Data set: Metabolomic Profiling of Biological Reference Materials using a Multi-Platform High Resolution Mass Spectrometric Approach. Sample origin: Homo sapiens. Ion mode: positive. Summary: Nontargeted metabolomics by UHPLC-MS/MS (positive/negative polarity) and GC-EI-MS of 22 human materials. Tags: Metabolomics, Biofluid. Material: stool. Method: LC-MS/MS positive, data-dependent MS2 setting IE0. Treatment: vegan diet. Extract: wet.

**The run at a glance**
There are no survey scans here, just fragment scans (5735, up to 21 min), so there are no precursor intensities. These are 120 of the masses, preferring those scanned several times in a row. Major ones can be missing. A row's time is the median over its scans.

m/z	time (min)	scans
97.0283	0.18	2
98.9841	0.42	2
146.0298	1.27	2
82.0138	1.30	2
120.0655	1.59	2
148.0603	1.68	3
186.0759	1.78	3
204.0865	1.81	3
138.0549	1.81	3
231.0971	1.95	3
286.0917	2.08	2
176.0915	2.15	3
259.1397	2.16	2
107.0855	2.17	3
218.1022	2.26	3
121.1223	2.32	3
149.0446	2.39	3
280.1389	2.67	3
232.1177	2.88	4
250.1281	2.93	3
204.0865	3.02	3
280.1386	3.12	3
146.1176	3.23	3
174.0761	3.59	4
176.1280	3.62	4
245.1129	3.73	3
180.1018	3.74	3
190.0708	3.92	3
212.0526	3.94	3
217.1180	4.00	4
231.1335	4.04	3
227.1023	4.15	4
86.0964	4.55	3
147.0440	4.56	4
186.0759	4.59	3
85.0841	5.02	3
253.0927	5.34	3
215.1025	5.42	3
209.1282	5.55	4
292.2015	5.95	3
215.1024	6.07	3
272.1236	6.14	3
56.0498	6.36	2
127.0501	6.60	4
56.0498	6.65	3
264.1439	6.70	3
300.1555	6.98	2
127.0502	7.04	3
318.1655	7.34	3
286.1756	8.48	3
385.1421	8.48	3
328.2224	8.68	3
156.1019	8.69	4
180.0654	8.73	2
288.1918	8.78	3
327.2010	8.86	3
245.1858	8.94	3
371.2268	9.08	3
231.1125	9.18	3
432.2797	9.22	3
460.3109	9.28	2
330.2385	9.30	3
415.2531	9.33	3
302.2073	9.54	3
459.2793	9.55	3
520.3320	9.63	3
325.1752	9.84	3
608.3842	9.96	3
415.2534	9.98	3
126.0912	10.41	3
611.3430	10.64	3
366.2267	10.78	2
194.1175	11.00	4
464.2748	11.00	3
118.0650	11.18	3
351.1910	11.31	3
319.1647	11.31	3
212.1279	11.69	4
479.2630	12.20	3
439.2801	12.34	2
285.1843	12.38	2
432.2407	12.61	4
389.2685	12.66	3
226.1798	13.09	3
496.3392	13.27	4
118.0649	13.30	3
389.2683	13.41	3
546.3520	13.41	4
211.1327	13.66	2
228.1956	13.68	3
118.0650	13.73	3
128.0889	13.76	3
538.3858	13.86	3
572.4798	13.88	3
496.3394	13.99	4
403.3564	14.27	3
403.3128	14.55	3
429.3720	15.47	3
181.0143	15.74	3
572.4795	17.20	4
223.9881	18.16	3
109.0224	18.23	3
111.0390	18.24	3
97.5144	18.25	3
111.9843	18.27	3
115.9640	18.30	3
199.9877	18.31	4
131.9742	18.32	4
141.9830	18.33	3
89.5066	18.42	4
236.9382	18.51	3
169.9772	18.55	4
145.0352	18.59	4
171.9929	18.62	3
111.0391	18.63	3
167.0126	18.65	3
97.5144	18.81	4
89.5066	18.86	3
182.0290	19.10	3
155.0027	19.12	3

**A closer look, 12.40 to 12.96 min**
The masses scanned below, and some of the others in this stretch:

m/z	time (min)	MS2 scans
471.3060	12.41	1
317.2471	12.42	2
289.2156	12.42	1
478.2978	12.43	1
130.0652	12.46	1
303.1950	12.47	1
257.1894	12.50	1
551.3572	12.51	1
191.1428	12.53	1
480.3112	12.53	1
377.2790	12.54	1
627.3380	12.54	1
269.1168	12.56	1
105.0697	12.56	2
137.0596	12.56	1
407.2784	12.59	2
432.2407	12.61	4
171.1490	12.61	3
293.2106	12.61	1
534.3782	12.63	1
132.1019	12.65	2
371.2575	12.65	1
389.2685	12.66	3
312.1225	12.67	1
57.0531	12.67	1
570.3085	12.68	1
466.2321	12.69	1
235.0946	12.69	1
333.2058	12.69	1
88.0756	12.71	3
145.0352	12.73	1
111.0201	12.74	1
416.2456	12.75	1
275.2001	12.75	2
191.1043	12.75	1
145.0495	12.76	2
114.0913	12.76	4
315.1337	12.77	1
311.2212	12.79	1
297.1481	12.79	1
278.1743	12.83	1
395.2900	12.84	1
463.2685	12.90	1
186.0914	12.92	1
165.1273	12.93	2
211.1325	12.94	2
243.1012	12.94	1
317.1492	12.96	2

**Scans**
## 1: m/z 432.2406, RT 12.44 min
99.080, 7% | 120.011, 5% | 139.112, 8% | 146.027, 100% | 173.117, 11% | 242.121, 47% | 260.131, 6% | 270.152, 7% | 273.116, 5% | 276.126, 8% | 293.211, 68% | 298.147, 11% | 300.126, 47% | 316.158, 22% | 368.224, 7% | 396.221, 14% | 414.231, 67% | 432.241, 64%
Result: Likely formula C21H37NO6S ([M+H]+, ion C21H38NO6S+).
Peaks: m/z 432.241 C21H38NO6S+ (precursor); m/z 414.231 C21H36NO5S+ (H2O lost); m/z 396.221 C21H34NO4S+ (2 H2O lost); m/z 316.158 C15H26NO4S+; m/z 300.126 C14H22NO4S+; m/z 298.147 C15H24NO3S+; m/z 293.211 C18H29O3+; m/z 276.126 C12H22NO4S+; m/z 273.116 C13H21O4S+; m/z 270.152 C14H24NO2S+; m/z 260.131 C12H22NO3S+; m/z 242.121 C12H20NO2S+; m/z 173.117 C9H17O3+; m/z 146.027 C5H8NO2S+; m/z 139.112 C9H15O+; m/z 120.011 C3H6NO2S+; m/z 99.080 C6H11O+

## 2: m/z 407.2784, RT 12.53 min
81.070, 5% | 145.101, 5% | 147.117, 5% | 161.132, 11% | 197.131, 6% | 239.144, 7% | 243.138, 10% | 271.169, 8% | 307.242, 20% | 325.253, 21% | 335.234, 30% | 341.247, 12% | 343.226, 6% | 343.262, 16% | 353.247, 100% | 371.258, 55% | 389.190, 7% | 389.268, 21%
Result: Formula C24H38O5, ion [M+H]+. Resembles 3-alpha-7-beta-12-keto (C1C(O)C2C(CC(=O)C3(C)C(C(C)CCC(=O)O)CCC23)C2(C)CCC(O)CC12) but not peak for peak; possibly an isomer.
Peaks: m/z 389.268 C24H37O4+ (H2O lost); m/z 371.258 C24H35O3+ (2 H2O lost); m/z 353.247 C24H33O2+ (3 H2O lost); m/z 343.262 C23H35O2+ (CH2O2 + H2O lost); m/z 325.253 C23H33O+; m/z 307.242 C23H31+; m/z 161.132 C12H17+; m/z 147.117 C11H15+; m/z 145.101 C11H13+; m/z 81.070 C6H9+

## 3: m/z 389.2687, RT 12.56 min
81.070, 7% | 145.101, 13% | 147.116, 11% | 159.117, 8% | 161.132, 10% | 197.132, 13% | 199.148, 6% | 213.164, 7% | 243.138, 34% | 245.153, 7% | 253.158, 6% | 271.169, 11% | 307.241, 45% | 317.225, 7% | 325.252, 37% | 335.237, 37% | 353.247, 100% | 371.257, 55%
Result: Elutes with scan 2, and the two masses fit one molecule, C24H38O5, as [M+H]+ there and [M+H-H2O]+ here. So this ion is probably C24H37O4+.
Peaks: m/z 371.257 C24H35O3+ (H2O lost); m/z 353.247 C24H33O2+ (2 H2O lost); m/z 335.237 C24H31O+ (3 H2O lost); m/z 325.252 C23H33O+ (CH2O2 + H2O lost); m/z 317.225 C24H29+; m/z 307.241 C23H31+; m/z 271.169 C18H23O2+; m/z 245.153 C16H21O2+; m/z 243.138 C16H19O2+; m/z 213.164 C16H21+; m/z 199.148 C15H19+; m/z 197.132 C15H17+; m/z 161.132 C12H17+; m/z 159.117 C12H15+; m/z 147.116 C11H15+; m/z 145.101 C11H13+; m/z 81.070 C6H9+

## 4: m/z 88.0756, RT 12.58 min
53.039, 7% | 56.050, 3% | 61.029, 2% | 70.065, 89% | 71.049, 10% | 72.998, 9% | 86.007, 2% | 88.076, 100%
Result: Likely formula C4H9NO ([M+H]+, ion C4H10NO+).
Peaks: m/z 88.076 C4H10NO+ (precursor); m/z 71.049 C4H7O+ (NH3 lost); m/z 70.065 C4H8N+ (H2O lost); m/z 53.039 C4H5+ (H2O + NH3 lost)
Structure candidates for C4H9NO [M+H]+, most likely first: 3-iminobutan-2-ol, CC(=N)C(C)O (10%); 4-iminobutan-2-ol, CC(O)CC=N (8%); 4-iminobutan-1-ol, N=CCCCO (5%); something else (77%)

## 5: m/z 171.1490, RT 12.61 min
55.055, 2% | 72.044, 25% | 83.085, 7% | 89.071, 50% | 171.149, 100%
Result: Likely formula C9H18N2O ([M+H]+, ion C9H19N2O+).
Peaks: m/z 171.149 C9H19N2O+ (precursor); m/z 89.071 C3H9N2O+ (C6H10 lost); m/z 83.085 C6H11+ (C3H8N2O lost); m/z 72.044 C3H6NO+ (C6H13N lost); m/z 55.055 C4H7+
Structure candidates for C9H18N2O [M+H]+, most likely first: 3-Cyclohexyl-1,1-dimethylurea, CN(C)C(=O)NC1CCCCC1 (28%); something else (72%)

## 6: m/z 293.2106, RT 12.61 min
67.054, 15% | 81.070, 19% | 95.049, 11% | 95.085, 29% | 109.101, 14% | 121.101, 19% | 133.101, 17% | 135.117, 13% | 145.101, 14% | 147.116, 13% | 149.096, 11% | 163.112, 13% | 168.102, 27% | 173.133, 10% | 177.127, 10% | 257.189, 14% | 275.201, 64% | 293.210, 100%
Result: The ion is C18H29O3+.
Peaks: m/z 293.210 C18H29O3+ (precursor); m/z 275.201 C18H27O2+ (H2O lost); m/z 177.127 C12H17O+; m/z 173.133 C13H17+; m/z 163.112 C11H15O+; m/z 149.096 C10H13O+; m/z 147.116 C11H15+; m/z 145.101 C11H13+; m/z 135.117 C10H15+; m/z 133.101 C10H13+; m/z 121.101 C9H13+; m/z 109.101 C8H13+; m/z 95.085 C7H11+; m/z 95.049 C6H7O+; m/z 81.070 C6H9+; m/z 67.054 C5H7+
Structure candidates for C18H28O3 [M+H]+, most likely first: FA 18:4+1O, CCC=CCC1C(=O)C=CC1CCCCCCCC(=O)O (10%); something else (90%)

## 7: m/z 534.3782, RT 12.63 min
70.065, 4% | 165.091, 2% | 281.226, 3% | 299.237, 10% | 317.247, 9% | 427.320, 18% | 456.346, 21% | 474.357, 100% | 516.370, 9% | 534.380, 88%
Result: The ion is C31H52NO6+.
Peaks: m/z 534.380 C31H52NO6+ (precursor); m/z 474.357 C29H48NO4+ (C2H4O2 lost); m/z 456.346 C29H46NO3+ (C2H6O3 lost); m/z 427.320 C28H43O3+; m/z 317.247 C21H33O2+; m/z 299.237 C21H31O+

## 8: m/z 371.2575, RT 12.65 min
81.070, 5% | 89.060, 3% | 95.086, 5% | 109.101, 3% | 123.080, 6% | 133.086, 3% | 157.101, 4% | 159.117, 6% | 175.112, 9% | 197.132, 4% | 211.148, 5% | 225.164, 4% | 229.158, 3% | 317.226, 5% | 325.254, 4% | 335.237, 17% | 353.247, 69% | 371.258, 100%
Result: Comes out with scan 2, and the two masses fit one molecule, C24H38O5, as [M+H]+ there and [M+H-2H2O]+ here. The ion is then C24H35O3+.
Peaks: m/z 371.258 C24H35O3+ (precursor); m/z 353.247 C24H33O2+ (H2O lost); m/z 335.237 C24H31O+ (2 H2O lost); m/z 325.254 C23H33O+ (CH2O2 lost); m/z 317.226 C24H29+ (3 H2O lost); m/z 229.158 C16H21O+; m/z 225.164 C17H21+; m/z 211.148 C16H19+; m/z 197.132 C15H17+; m/z 159.117 C12H15+; m/z 157.101 C12H13+; m/z 123.080 C8H11O+; m/z 109.101 C8H13+; m/z 95.086 C7H11+; m/z 81.070 C6H9+

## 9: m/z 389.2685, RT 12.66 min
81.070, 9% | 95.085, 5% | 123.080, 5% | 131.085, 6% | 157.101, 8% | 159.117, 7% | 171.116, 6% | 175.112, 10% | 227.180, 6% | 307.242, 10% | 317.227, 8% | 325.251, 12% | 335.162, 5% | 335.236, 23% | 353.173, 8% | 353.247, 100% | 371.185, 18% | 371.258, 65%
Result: Appears at about the same time as scan 2, and together they fit one molecule, C24H38O5, as [M+H]+ there and [M+H-H2O]+ here. So this ion is probably C24H37O4+.
Peaks: m/z 371.258 C24H35O3+ (H2O lost); m/z 353.247 C24H33O2+ (2 H2O lost); m/z 335.236 C24H31O+ (3 H2O lost); m/z 317.227 C24H29+; m/z 307.242 C23H31+; m/z 227.180 C17H23+; m/z 175.112 C12H15O+; m/z 171.116 C13H15+; m/z 159.117 C12H15+; m/z 157.101 C12H13+; m/z 131.085 C10H11+; m/z 123.080 C8H11O+; m/z 95.085 C7H11+; m/z 81.070 C6H9+

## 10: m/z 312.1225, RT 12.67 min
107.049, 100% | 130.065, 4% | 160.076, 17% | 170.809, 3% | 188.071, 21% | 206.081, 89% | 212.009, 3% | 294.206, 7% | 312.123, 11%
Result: The ion is C18H18NO4+.
Peaks: m/z 312.123 C18H18NO4+ (precursor); m/z 206.081 C11H12NO3+; m/z 188.071 C11H10NO2+; m/z 160.076 C10H10NO+; m/z 107.049 C7H7O+

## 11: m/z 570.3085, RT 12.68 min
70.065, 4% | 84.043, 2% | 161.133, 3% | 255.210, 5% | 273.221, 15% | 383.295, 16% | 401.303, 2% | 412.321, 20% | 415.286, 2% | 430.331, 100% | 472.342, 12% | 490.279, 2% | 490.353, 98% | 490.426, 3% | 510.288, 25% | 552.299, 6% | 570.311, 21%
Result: The ion is C29H48NO8S+.
Peaks: m/z 570.311 C29H48NO8S+ (precursor); m/z 552.299 C29H46NO7S+ (H2O lost); m/z 510.288 C27H44NO6S+ (C2H4O2 lost); m/z 490.353 C29H48NO5+ (SO3 lost); m/z 472.342 C29H46NO4+ (H2O4S lost); m/z 430.331 C27H44NO3+; m/z 412.321 C27H42NO2+; m/z 383.295 C26H39O2+; m/z 273.221 C19H29O+; m/z 255.210 C19H27+

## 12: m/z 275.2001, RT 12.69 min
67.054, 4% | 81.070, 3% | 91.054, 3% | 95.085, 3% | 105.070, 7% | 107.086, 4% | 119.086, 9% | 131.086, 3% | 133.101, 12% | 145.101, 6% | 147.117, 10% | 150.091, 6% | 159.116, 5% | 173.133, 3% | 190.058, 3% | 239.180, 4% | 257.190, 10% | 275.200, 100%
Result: The ion is C18H27O2+. Class: Fatty Acyls.
Peaks: m/z 275.200 C18H27O2+ (precursor); m/z 257.190 C18H25O+ (H2O lost); m/z 239.180 C18H23+ (2 H2O lost); m/z 173.133 C13H17+; m/z 159.116 C12H15+; m/z 147.117 C11H15+; m/z 145.101 C11H13+; m/z 133.101 C10H13+; m/z 131.086 C10H11+; m/z 119.086 C9H11+; m/z 107.086 C8H11+; m/z 105.070 C8H9+; m/z 95.085 C7H11+; m/z 91.054 C7H7+; m/z 81.070 C6H9+; m/z 67.054 C5H7+

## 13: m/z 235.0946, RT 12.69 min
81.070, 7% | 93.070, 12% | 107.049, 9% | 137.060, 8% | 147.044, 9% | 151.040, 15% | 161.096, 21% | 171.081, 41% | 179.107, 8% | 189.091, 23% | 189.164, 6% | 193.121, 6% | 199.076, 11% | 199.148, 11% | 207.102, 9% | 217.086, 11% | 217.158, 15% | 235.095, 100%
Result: Ion formula probably C11H16NaO4+. This ion alone may not settle the call.

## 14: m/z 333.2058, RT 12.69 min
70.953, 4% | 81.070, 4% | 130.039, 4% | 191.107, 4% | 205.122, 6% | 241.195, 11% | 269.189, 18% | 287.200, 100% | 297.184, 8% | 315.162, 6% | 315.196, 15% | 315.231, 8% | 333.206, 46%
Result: Likely formula C20H28O4 ([M+H]+, ion C20H29O4+).
Peaks: m/z 333.206 C20H29O4+ (precursor); m/z 315.196 C20H27O3+ (H2O lost); m/z 297.184 C20H25O2+ (2 H2O lost); m/z 287.200 C19H27O2+ (CH2O2 lost); m/z 269.189 C19H25O+ (CH2O2 + H2O lost); m/z 241.195 C18H25+ (C2H4O4 lost); m/z 205.122 C13H17O2+; m/z 81.070 C6H9+
Structure candidates for C20H28O4 [M+H]+, most likely first: pinusolidic acid, C=C1CCC2C(C)(C(=O)O)CCCC2(C)C1CCC1=CCOC1=O (11%); Gibberellin A12, C=C1CC23CC1CCC2C1(C)CCCC(C)(C(=O)O)C1C3C(=O)O (7%); CC1CCC2C3(C)CCCC2(OC3=O)C1(C)CCC1=CC(=O)OC1 (3%); something else (79%)

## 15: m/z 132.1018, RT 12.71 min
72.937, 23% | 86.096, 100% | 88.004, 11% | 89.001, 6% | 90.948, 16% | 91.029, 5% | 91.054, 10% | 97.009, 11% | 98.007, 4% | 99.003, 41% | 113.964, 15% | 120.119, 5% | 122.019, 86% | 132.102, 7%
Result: The ion is C6H14NO2+. A better scan would help confirm this. Some main peaks are unassigned, so the spectrum may be mixed.

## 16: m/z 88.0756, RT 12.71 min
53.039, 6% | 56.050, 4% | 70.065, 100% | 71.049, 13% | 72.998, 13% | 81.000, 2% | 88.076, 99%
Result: The ion is C4H10NO+. Possibly formed in the source.
Peaks: m/z 88.076 C4H10NO+ (precursor); m/z 71.049 C4H7O+ (NH3 lost); m/z 70.065 C4H8N+ (H2O lost); m/z 53.039 C4H5+ (H2O + NH3 lost)

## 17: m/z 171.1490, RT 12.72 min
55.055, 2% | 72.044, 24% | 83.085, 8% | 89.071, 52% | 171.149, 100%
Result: Likely formula C9H18N2O ([M+H]+, ion C9H19N2O+).
Peaks: m/z 171.149 C9H19N2O+ (precursor); m/z 89.071 C3H9N2O+ (C6H10 lost); m/z 83.085 C6H11+ (C3H8N2O lost); m/z 72.044 C3H6NO+ (C6H13N lost); m/z 55.055 C4H7+
Structure candidates for C9H18N2O [M+H]+, most likely first: 3-Cyclohexyl-1,1-dimethylurea, CN(C)C(=O)NC1CCCCC1 (28%); something else (72%)

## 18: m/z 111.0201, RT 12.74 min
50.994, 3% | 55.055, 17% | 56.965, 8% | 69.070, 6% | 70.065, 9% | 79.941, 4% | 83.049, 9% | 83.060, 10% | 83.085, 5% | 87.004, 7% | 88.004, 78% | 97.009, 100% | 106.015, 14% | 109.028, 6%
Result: Ion formula probably C4H8KO+. This ion alone may not settle the call. Some main peaks are unassigned, so the spectrum may be mixed.

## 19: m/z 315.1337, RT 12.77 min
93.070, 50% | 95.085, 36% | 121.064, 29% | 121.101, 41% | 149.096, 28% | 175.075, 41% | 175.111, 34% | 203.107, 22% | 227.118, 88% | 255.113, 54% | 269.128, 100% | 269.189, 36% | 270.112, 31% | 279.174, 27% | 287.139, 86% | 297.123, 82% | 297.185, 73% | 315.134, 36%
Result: Likely formula C17H18N2O4 ([M+H]+, ion C17H19N2O4+).
Peaks: m/z 315.134 C17H19N2O4+ (precursor); m/z 297.123 C17H17N2O3+ (H2O lost); m/z 287.139 C16H19N2O3+ (CO lost); m/z 270.112 C16H16NO3+ (CH3NO lost); m/z 269.128 C16H17N2O2+ (CH2O2 lost); m/z 255.113 C15H15N2O2+ (C2H4O2 lost); m/z 227.118 C14H15N2O+ (C3H4O3 lost); m/z 203.107 C13H15O2+; m/z 175.111 C12H15O+; m/z 175.075 C11H11O2+; m/z 149.096 C10H13O+; m/z 121.101 C9H13+; m/z 121.064 C8H9O+; m/z 95.085 C7H11+; m/z 93.070 C7H9+

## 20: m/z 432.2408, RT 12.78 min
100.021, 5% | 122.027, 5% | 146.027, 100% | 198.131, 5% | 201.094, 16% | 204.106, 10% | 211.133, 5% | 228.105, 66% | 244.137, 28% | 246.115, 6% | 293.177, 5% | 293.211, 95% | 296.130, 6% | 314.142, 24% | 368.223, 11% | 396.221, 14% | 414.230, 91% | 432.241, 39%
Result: Likely formula C21H37NO6S ([M+H]+, ion C21H38NO6S+).
Peaks: m/z 432.241 C21H38NO6S+ (precursor); m/z 414.230 C21H36NO5S+ (H2O lost); m/z 396.221 C21H34NO4S+ (2 H2O lost); m/z 314.142 C15H24NO4S+; m/z 293.211 C18H29O3+; m/z 293.177 C14H29O4S+; m/z 246.115 C11H20NO3S+; m/z 244.137 C12H22NO2S+; m/z 228.105 C11H18NO2S+; m/z 211.133 C12H19O3+; m/z 204.106 C9H18NO2S+; m/z 201.094 C10H17O2S+; m/z 198.131 C11H20NS+; m/z 146.027 C5H8NO2S+; m/z 122.027 C3H8NO2S+; m/z 100.021 C4H6NS+

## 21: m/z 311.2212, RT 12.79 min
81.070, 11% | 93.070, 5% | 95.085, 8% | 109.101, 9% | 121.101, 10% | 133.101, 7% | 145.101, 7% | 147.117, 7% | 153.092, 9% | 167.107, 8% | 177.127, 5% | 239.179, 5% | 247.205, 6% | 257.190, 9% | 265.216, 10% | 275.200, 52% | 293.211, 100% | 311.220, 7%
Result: The ion is C18H31O4+. Class: Fatty Acyls.
Peaks: m/z 311.220 C18H31O4+ (precursor); m/z 293.211 C18H29O3+ (H2O lost); m/z 275.200 C18H27O2+ (2 H2O lost); m/z 265.216 C17H29O2+ (CH2O2 lost); m/z 257.190 C18H25O+ (3 H2O lost); m/z 247.205 C17H27O+ (CH2O2 + H2O lost); m/z 239.179 C18H23+; m/z 177.127 C12H17O+; m/z 167.107 C10H15O2+; m/z 153.092 C9H13O2+; m/z 147.117 C11H15+; m/z 145.101 C11H13+; m/z 133.101 C10H13+; m/z 121.101 C9H13+; m/z 109.101 C8H13+; m/z 95.085 C7H11+; m/z 93.070 C7H9+; m/z 81.070 C6H9+

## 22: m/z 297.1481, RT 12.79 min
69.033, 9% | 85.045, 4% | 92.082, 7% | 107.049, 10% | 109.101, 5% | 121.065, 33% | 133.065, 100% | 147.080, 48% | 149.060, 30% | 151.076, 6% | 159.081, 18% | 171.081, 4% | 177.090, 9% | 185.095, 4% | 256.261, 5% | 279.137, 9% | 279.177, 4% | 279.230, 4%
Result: The ion is C19H21O3+.
Peaks: m/z 177.090 C11H13O2+; m/z 159.081 C11H11O+; m/z 151.076 C9H11O2+; m/z 149.060 C9H9O2+; m/z 147.080 C10H11O+; m/z 133.065 C9H9O+; m/z 121.065 C8H9O+; m/z 109.101 C8H13+; m/z 107.049 C7H7O+; m/z 69.033 C4H5O+

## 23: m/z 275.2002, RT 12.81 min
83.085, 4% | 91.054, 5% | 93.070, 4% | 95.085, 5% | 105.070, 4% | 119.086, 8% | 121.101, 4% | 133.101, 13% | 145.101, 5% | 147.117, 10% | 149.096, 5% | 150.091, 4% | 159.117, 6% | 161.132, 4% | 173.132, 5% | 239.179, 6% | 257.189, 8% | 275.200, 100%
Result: The ion is C18H27O2+. Possibly formed in the source.
Peaks: m/z 275.200 C18H27O2+ (precursor); m/z 257.189 C18H25O+ (H2O lost); m/z 239.179 C18H23+ (2 H2O lost); m/z 173.132 C13H17+; m/z 161.132 C12H17+; m/z 159.117 C12H15+; m/z 149.096 C10H13O+; m/z 147.117 C11H15+; m/z 145.101 C11H13+; m/z 133.101 C10H13+; m/z 121.101 C9H13+; m/z 119.086 C9H11+; m/z 105.070 C8H9+; m/z 95.085 C7H11+; m/z 93.070 C7H9+; m/z 91.054 C7H7+; m/z 83.085 C6H11+

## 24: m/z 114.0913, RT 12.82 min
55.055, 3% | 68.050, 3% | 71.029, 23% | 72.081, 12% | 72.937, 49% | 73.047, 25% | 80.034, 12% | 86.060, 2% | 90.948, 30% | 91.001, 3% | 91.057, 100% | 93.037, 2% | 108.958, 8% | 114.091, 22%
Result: The ion is C6H12NO+. This ion alone may not settle the call. Some main peaks are unassigned, so the spectrum may be mixed.

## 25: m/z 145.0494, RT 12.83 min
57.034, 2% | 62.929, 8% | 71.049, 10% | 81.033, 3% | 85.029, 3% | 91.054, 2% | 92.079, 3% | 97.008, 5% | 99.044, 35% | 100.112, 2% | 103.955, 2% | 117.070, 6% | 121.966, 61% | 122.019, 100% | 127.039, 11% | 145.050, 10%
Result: The ion is C6H9O4+. Some main peaks are unassigned, so the spectrum may be mixed.

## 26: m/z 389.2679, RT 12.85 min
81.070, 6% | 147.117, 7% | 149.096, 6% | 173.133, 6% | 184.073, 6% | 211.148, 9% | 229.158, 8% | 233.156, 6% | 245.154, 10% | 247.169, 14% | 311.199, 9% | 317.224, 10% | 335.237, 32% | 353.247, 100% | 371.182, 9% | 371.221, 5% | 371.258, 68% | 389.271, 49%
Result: This mass peaks at the same time as that of scan 2, and together they fit one molecule, C24H38O5, as [M+H]+ there and [M+H-H2O]+ here. So this ion is probably C24H37O4+.
Peaks: m/z 389.271 C24H37O4+ (precursor); m/z 371.258 C24H35O3+ (H2O lost); m/z 353.247 C24H33O2+ (2 H2O lost); m/z 335.237 C24H31O+ (3 H2O lost); m/z 247.169 C16H23O2+; m/z 245.154 C16H21O2+; m/z 229.158 C16H21O+; m/z 211.148 C16H19+; m/z 173.133 C13H17+; m/z 149.096 C10H13O+; m/z 147.117 C11H15+; m/z 81.070 C6H9+

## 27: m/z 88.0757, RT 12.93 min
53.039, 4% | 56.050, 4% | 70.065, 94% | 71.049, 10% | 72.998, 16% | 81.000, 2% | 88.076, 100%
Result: Likely formula C4H9NO ([M+H]+, ion C4H10NO+).
Peaks: m/z 88.076 C4H10NO+ (precursor); m/z 71.049 C4H7O+ (NH3 lost); m/z 70.065 C4H8N+ (H2O lost); m/z 56.050 C3H6N+ (CH4O lost); m/z 53.039 C4H5+ (H2O + NH3 lost)
Structure candidates for C4H9NO [M+H]+, most likely first: 3-iminobutan-2-ol, CC(=N)C(C)O (10%); 4-iminobutan-2-ol, CC(O)CC=N (8%); 4-iminobutan-1-ol, N=CCCCO (5%); something else (77%)

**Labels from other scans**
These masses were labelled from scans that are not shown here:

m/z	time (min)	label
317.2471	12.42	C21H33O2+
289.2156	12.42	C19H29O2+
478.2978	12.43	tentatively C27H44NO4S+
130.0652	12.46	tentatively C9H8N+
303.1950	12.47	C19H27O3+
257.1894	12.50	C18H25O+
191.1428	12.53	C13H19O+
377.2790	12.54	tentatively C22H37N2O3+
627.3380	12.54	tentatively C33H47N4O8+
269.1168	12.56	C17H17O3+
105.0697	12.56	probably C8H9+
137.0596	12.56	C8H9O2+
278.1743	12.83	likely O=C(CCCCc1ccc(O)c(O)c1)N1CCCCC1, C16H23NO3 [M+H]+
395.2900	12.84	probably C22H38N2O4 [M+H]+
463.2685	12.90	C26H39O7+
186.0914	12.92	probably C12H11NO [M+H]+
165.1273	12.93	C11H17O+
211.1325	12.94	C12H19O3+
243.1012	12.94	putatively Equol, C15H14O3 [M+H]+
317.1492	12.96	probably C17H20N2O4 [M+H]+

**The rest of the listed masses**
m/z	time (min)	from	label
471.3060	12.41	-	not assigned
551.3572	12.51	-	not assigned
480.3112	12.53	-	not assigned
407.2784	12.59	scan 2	tentatively 3-alpha-7-beta-12-keto or an isomer, C24H38O5 [M+H]+
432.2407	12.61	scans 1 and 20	probably C21H37NO6S [M+H]+
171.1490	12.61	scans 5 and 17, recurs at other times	probably C9H18N2O [M+H]+ (perhaps background, or a peak's tail)
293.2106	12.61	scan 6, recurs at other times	C18H29O3+ (perhaps background, or a peak's tail)
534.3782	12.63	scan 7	C31H52NO6+
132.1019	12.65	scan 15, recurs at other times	probably C6H14NO2+ (the spectrum may be mixed) (perhaps background, or a peak's tail)
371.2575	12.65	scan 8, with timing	probably [M+H-2H2O]+ of the molecule that gives 407.2784 (tentatively 3-alpha-7-beta-12-keto or an isomer)
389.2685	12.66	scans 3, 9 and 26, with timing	probably [M+H-H2O]+ of the molecule that gives 407.2784 (tentatively 3-alpha-7-beta-12-keto or an isomer)
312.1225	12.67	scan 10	C18H18NO4+
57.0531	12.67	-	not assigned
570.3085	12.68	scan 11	C29H48NO8S+
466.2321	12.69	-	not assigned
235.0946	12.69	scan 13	tentatively C11H16NaO4+
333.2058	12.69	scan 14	probably C20H28O4 [M+H]+
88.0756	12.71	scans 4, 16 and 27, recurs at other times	probably C4H9NO [M+H]+ (perhaps background, or a peak's tail)
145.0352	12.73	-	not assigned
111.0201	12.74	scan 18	tentatively C4H8KO+ (the spectrum may be mixed)
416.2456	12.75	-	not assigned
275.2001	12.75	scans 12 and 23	C18H27O2+
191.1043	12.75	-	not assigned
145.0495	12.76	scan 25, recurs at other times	probably C6H9O4+ (the spectrum may be mixed) (perhaps background, or a peak's tail)
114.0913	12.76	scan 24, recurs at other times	probably C6H12NO+ (the spectrum may be mixed) (perhaps background, or a peak's tail)
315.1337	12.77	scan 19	probably C17H18N2O4 [M+H]+
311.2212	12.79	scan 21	C18H31O4+
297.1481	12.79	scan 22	C19H21O3+

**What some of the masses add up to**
- At 12.59 min, 3 masses probably come from one molecule, tentatively 3-alpha-7-beta-12-keto or an isomer (C24H38O5): 407.2784 [M+H]+, 389.2685 [M+H-H2O]+ and 371.2575 [M+H-2H2O]+.